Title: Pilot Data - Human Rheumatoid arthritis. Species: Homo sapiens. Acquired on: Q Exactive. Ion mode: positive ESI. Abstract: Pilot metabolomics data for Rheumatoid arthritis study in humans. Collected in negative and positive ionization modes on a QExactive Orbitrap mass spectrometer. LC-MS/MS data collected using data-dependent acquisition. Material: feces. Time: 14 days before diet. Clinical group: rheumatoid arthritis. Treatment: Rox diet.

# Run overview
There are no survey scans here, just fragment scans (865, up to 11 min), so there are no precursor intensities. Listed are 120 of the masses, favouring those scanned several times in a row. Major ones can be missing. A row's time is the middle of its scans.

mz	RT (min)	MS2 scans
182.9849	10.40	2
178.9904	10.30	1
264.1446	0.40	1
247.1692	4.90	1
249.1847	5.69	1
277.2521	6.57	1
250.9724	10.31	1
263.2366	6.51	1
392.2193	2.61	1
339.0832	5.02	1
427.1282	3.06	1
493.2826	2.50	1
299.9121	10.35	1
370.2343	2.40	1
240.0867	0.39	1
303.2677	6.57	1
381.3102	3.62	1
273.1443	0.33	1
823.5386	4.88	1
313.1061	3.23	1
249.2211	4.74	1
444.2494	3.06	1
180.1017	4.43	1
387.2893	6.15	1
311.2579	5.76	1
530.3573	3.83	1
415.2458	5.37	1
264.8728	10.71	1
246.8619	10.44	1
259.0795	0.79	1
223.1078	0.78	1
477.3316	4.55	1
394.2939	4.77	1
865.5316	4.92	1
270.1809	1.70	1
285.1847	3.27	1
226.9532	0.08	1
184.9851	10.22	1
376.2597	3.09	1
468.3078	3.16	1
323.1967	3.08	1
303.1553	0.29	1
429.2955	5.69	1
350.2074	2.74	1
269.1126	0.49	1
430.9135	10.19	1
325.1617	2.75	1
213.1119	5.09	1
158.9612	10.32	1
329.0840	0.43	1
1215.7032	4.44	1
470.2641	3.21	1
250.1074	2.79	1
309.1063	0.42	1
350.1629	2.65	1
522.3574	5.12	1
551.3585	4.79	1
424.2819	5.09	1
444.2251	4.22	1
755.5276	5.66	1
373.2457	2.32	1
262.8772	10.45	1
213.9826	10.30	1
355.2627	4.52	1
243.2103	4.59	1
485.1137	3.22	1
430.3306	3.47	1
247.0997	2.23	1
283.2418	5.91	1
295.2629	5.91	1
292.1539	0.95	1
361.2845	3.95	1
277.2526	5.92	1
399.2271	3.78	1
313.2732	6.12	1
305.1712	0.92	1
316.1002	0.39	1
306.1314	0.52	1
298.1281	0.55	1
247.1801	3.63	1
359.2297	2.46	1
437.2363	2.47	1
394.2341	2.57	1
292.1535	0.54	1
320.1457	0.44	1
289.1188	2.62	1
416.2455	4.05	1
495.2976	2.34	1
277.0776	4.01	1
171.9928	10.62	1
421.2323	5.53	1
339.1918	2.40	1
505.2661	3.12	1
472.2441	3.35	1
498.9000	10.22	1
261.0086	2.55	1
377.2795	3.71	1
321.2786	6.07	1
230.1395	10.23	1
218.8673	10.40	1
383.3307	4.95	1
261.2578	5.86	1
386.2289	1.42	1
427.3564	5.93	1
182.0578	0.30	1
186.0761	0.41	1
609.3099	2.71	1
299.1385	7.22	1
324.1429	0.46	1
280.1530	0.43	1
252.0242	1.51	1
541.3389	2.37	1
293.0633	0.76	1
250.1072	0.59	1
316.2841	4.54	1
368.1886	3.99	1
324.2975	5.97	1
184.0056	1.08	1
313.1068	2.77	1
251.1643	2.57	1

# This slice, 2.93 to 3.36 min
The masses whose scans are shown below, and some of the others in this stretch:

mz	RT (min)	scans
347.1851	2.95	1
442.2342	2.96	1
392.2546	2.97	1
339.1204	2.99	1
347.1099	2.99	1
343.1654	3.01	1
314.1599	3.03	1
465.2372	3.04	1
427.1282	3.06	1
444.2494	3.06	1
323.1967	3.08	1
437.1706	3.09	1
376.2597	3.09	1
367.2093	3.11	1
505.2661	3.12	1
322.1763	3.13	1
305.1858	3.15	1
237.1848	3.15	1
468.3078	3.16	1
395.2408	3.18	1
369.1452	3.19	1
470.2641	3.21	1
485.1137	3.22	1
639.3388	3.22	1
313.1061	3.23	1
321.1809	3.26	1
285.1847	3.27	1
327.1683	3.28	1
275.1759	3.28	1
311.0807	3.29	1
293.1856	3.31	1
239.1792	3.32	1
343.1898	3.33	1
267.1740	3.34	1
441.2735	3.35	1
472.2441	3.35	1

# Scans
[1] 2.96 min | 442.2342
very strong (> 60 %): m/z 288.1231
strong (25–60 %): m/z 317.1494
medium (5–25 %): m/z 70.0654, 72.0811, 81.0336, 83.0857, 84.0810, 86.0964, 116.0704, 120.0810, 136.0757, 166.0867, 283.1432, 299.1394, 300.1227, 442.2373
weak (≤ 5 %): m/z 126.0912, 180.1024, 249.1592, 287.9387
Ion formula probably C24H32N3O5+. This scan alone may not settle the call. (p = 0.87).
Assigned peaks: 70.0654: C4H8N+ | 72.0811: C4H10N+ | 81.0336: C5H5O+ | 83.0857: C6H11+ | 84.0810: C5H10N+ | 86.0964: C5H12N+ | 116.0704: C5H10NO2+ | 120.0810: C8H10N+ | 136.0757: C8H10NO+ | 166.0867: C9H12NO2+ | 283.1432: C17H19N2O2+ | 288.1231: C16H18NO4+ | 299.1394: C17H19N2O3+ | 300.1227: C17H18NO4+ | 317.1494: C17H21N2O4+ | 442.2373: C24H32N3O5+ (precursor)

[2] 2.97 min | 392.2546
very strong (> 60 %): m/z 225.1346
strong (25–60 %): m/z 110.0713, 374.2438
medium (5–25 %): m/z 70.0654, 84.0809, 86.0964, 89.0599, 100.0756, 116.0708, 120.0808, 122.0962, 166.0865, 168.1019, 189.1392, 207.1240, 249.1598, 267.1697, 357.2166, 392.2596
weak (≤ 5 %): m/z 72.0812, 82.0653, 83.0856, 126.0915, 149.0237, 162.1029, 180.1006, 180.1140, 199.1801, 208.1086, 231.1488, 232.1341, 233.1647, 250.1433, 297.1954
Ion formula probably C21H34N3O4+. (p = 0.52).
Assigned peaks: 70.0654: C4H8N+ | 72.0812: C4H10N+ | 82.0653: C5H8N+ | 84.0809: C5H10N+ | 86.0964: C5H12N+ | 100.0756: C5H10NO+ | 110.0713: C5H8N3+ | 116.0708: C5H10NO2+ | 120.0808: C8H10N+ | 122.0962: C8H12N+ | 126.0915: C7H12NO+ | 149.0237: C8H5O3+ | 162.1029: C9H12N3+ | 166.0865: C9H12NO2+ | 168.1019: C9H14NO2+ | 189.1392: C12H17N2+ | 208.1086: C10H14N3O2+ | 231.1488: C14H19N2O+ | 232.1341: C14H18NO2+ | 249.1598: C14H21N2O2+ | 267.1697: C14H23N2O3+ | 357.2166: C21H29N2O3+ | 374.2438: C21H32N3O3+

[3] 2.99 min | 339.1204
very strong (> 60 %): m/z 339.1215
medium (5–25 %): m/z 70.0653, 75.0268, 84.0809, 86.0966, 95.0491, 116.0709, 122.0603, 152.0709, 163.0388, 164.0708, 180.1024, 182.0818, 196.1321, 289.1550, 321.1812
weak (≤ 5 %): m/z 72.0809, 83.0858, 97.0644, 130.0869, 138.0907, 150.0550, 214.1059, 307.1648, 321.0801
Small ions: 152.0709 C8H10NO2+, 130.0869 C6H12NO2+, 122.0603 C7H8NO+, 116.0709 C5H10NO2+, 95.0491 C6H7O+, 86.0966 C5H12N+, 84.0809 C5H10N+, 83.0858 C6H11+, 72.0809 C4H10N+, 70.0653 C4H8N+. Commonly read as 86.0966 (leucine or isoleucine immonium), 84.0809 (lysine or pipecolate immonium), 70.0653 (proline immonium), though other structures fit.

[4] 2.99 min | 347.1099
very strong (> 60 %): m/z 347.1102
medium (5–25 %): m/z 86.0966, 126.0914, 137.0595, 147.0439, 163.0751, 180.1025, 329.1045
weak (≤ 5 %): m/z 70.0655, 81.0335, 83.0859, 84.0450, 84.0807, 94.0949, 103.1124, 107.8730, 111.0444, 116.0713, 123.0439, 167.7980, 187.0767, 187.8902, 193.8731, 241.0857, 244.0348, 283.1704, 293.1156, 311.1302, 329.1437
Small ions: 126.0914 C7H12NO+, 123.0439 C7H7O2+, 111.0444 C6H7O2+, 103.1124 C6H15O+, 86.0966 C5H12N+, 84.0807 C5H10N+, 84.0450 C4H6NO+, 83.0859 C6H11+, 81.0335 C5H5O+, 70.0655 C4H8N+. Commonly read as 86.0966 (leucine or isoleucine immonium), 84.0807 (lysine or pipecolate immonium), 84.0450 (glutamate or glutamine fragment), though other structures fit.

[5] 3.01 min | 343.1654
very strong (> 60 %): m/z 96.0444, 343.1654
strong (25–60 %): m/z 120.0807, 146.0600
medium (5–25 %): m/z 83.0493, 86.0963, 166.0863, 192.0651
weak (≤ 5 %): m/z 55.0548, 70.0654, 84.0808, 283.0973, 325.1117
Likely formula C19H22N2O4 ([M+H]+, ion C19H23N2O4+). (p = 0.85). Likely class: Carboxylic acids and derivatives.
Assigned peaks: 55.0548: C4H7+ | 70.0654: C4H8N+ | 83.0493: C5H7O+ | 84.0808: C5H10N+ | 86.0963: C5H12N+ | 96.0444: C5H6NO+ | 120.0807: C8H10N+ | 146.0600: C9H8NO+ | 166.0863: C9H12NO2+ | 192.0651: C10H10NO3+ | 283.0973: C17H15O4+ | 343.1654: C19H23N2O4+ (precursor)

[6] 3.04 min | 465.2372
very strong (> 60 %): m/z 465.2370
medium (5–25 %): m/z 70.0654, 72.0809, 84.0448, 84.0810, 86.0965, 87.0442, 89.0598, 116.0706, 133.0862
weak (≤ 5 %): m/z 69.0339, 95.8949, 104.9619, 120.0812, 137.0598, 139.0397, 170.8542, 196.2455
Small ions: 133.0862 C6H13O3+, 120.0812 C8H10N+, 116.0706 C5H10NO2+, 89.0598 C4H9O2+, 87.0442 C4H7O2+, 86.0965 C5H12N+, 84.0810 C5H10N+, 84.0448 C4H6NO+, 72.0809 C4H10N+, 70.0654 C4H8N+, 69.0339 C4H5O+. Commonly read as 133.0862 (polyethylene glycol unit), 120.0812 (phenylalanine immonium), 89.0598 (polyethylene glycol unit), though other structures fit.

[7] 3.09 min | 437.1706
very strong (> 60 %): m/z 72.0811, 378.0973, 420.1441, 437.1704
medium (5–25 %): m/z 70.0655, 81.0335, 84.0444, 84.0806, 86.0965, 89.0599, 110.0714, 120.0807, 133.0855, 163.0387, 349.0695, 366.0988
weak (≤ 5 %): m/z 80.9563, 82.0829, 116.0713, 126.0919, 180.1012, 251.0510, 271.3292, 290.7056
Ion formula probably C24H25N2O6+. (p = 0.82).
Assigned peaks: 70.0655: C4H8N+ | 72.0811: C4H10N+ | 81.0335: C5H5O+ | 84.0444: C4H6NO+ | 84.0806: C5H10N+ | 86.0965: C5H12N+ | 116.0713: C5H10NO2+ | 120.0807: C8H10N+ | 126.0919: C7H12NO+ | 163.0387: C9H7O3+ | 180.1012: C10H14NO2+ | 349.0695: C20H13O6+ | 366.0988: C20H16NO6+ | 378.0973: C21H16NO6+ | 420.1441: C24H22NO6+ | 437.1704: C24H25N2O6+ (precursor)

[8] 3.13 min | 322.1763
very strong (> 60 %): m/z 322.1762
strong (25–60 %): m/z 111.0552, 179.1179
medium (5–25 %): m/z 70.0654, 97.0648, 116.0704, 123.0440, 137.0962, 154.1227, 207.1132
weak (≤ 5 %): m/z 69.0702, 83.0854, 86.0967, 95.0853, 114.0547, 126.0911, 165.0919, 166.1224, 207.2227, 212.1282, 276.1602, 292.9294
Candidate ion formulas, none certain: C16H24N3O4+, score 0.71. If right, neutral C16H23N3O4, [M+H]+. Assuming C16H24N3O4+: assigned ions: 212.1282 C11H18NO3+, 207.1132 C11H15N2O2+, 179.1179 C10H15N2O+, 166.1224 C10H16NO+, 165.0919 C10H13O2+, 154.1227 C9H16NO+, 137.0962 C9H13O+, 126.0911 C7H12NO+, 123.0440 C7H7O2+, 116.0704 C5H10NO2+, 114.0547 C5H8NO2+, 111.0552 C5H7N2O+, 97.0648 C6H9O+, 86.0967 C5H12N+, 70.0654 C4H8N+, 69.0702 C5H9+.

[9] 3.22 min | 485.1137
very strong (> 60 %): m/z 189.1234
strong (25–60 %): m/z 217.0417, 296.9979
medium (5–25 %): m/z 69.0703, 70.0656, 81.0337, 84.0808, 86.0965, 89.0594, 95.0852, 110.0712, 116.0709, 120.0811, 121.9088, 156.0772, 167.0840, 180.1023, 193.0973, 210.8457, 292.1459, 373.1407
Small ions: 120.0811 C8H10N+, 116.0709 C5H10NO2+, 110.0712 C5H8N3+, 95.0852 C7H11+, 89.0594 C4H9O2+, 86.0965 C5H12N+, 84.0808 C5H10N+, 81.0337 C5H5O+, 70.0656 C4H8N+, 69.0703 C5H9+. Commonly read as 110.0712 (histidine immonium), 86.0965 (leucine or isoleucine immonium), though other structures fit.

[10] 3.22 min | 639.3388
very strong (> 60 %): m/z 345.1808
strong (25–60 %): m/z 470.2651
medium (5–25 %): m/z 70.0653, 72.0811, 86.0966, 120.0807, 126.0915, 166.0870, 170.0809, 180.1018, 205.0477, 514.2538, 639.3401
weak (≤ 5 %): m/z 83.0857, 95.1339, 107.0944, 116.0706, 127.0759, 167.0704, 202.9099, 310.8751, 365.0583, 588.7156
Likely formula C34H46N4O8 ([M+H]+, ion C34H47N4O8+). (p = 0.85). Likely class: Tetrapyrroles and derivatives.
Assigned peaks: 70.0653: C4H8N+ | 72.0811: C4H10N+ | 83.0857: C6H11+ | 86.0966: C5H12N+ | 120.0807: C8H10N+ | 126.0915: C7H12NO+ | 166.0870: C9H12NO2+ | 170.0809: C8H12NO3+ | 180.1018: C10H14NO2+ | 345.1808: C19H25N2O4+ | 470.2651: C26H36N3O5+ | 514.2538: C27H36N3O7+ | 639.3401: C34H47N4O8+ (precursor)

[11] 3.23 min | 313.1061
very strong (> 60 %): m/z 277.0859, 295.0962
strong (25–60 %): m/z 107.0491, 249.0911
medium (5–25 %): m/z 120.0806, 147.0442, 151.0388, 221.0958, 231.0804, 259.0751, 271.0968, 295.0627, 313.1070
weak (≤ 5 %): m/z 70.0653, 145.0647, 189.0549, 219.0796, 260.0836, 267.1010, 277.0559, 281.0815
Likely formula C18H16O5 ([M+H]+, ion C18H17O5+). (p = 0.85).
Assigned peaks: 107.0491: C7H7O+ | 145.0647: C10H9O+ | 147.0442: C9H7O2+ | 151.0388: C8H7O3+ | 219.0796: C16H11O+ | 221.0958: C16H13O+ | 231.0804: C17H11O+ | 249.0911: C17H13O2+ | 259.0751: C18H11O2+ | 267.1010: C17H15O3+ | 271.0968: C16H15O4+ | 277.0859: C18H13O3+ | 281.0815: C17H13O4+ | 295.0962: C18H15O4+ | 313.1070: C18H17O5+ (precursor)

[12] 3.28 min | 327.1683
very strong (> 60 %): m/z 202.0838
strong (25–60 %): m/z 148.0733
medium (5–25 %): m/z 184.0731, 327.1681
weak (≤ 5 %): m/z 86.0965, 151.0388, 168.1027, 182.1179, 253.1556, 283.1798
Ion formula probably C17H24N2NaO3+. (p = 0.69).
Assigned peaks: 148.0733: C7H11NNaO+ | 202.0838: C10H13NNaO2+ | 327.1681: C17H24N2NaO3+ (precursor)

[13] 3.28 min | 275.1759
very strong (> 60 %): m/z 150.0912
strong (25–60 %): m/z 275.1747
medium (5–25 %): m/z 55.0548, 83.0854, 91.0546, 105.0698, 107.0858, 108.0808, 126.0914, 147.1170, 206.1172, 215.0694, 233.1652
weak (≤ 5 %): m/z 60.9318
Likely formula C16H22N2O2 ([M+H]+, ion C16H23N2O2+). (p = 0.71).
Assigned peaks: 55.0548: C4H7+ | 83.0854: C6H11+ | 91.0546: C7H7+ | 105.0698: C8H9+ | 107.0858: C8H11+ | 108.0808: C7H10N+ | 126.0914: C7H12NO+ | 147.1170: C11H15+ | 150.0912: C9H12NO+ | 206.1172: C12H16NO2+ | 233.1652: C14H21N2O+ | 275.1747: C16H23N2O2+ (precursor)

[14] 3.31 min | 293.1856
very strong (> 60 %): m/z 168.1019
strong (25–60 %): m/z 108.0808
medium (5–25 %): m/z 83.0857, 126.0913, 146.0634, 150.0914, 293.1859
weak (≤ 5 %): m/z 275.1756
Ion formula C16H25N2O3+; adduct and structure open. (p = 0.98).
Assigned peaks: 83.0857: C6H11+ | 108.0808: C7H10N+ | 126.0913: C7H12NO+ | 150.0914: C9H12NO+ | 168.1019: C9H14NO2+ | 275.1756: C16H23N2O2+ | 293.1859: C16H25N2O3+ (precursor)

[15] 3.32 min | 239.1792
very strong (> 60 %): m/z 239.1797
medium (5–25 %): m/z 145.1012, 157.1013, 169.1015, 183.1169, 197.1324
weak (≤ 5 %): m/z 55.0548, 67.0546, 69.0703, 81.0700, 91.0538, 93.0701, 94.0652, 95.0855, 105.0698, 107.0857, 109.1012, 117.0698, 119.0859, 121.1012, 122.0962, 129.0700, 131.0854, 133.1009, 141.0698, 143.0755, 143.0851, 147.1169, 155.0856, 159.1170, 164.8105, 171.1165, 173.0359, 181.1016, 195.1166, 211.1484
Ion formula C18H23+; adduct and structure open. (p = 0.96).
Assigned peaks: 55.0548: C4H7+ | 67.0546: C5H7+ | 69.0703: C5H9+ | 81.0700: C6H9+ | 91.0538: C7H7+ | 93.0701: C7H9+ | 95.0855: C7H11+ | 105.0698: C8H9+ | 107.0857: C8H11+ | 109.1012: C8H13+ | 117.0698: C9H9+ | 119.0859: C9H11+ | 121.1012: C9H13+ | 129.0700: C10H9+ | 131.0854: C10H11+ | 133.1009: C10H13+ | 141.0698: C11H9+ | 143.0851: C11H11+ | 145.1012: C11H13+ | 147.1169: C11H15+ | 155.0856: C12H11+ | 157.1013: C12H13+ | 159.1170: C12H15+ | 169.1015: C13H13+ | 171.1165: C13H15+ | 181.1016: C14H13+ | 183.1169: C14H15+ | 195.1166: C15H15+ | 197.1324: C15H17+ | 211.1484: C16H19+ | 239.1797: C18H23+ (precursor)

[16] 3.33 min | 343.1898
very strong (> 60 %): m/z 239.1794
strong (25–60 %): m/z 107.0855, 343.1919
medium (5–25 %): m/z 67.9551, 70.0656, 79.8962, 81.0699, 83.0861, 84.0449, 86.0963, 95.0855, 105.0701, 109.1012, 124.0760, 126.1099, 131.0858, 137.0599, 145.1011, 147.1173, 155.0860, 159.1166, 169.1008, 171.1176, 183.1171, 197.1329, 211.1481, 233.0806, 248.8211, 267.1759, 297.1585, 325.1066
Neutral losses: C5H8O4 to 211.1481, C6H10O4 to 197.1329. Small ions: 169.1008 C13H13+, 159.1166 C12H15+, 155.0860 C12H11+, 147.1173 C11H15+, 145.1011 C11H13+, 131.0858 C10H11+, 124.0760 C7H10NO+, 109.1012 C8H13+, 107.0855 C8H11+, 105.0701 C8H9+, 95.0855 C7H11+, 86.0963 C5H12N+, 84.0449 C4H6NO+, 83.0861 C6H11+, 81.0699 C6H9+, 70.0656 C4H8N+.

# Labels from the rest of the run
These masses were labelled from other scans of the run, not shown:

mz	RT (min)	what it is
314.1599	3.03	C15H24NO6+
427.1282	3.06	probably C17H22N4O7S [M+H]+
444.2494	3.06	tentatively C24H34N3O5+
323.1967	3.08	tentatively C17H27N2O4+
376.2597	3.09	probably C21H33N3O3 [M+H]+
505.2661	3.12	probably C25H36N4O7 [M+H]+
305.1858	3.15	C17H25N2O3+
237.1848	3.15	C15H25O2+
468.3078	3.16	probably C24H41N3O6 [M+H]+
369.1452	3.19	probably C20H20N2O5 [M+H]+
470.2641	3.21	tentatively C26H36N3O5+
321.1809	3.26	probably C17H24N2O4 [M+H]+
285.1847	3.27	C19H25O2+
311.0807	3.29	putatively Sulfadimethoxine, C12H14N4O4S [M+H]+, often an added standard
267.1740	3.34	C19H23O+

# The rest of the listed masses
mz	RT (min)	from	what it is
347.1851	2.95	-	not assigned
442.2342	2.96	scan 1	tentatively C24H32N3O5+
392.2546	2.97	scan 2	tentatively C21H34N3O4+
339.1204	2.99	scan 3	not assigned
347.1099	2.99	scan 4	not assigned
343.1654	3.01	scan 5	probably C19H22N2O4 [M+H]+
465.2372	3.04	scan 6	not assigned
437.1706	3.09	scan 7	tentatively C24H25N2O6+
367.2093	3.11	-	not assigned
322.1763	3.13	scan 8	not assigned
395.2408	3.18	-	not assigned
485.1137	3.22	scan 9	not assigned
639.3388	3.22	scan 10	probably C34H46N4O8 [M+H]+
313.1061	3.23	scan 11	probably C18H16O5 [M+H]+
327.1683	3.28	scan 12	tentatively C17H24N2NaO3+
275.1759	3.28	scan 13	probably C16H22N2O2 [M+H]+
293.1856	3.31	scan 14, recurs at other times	C16H25N2O3+ (perhaps background, or a peak's tail)
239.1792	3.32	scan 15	C18H23+
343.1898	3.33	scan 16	not assigned
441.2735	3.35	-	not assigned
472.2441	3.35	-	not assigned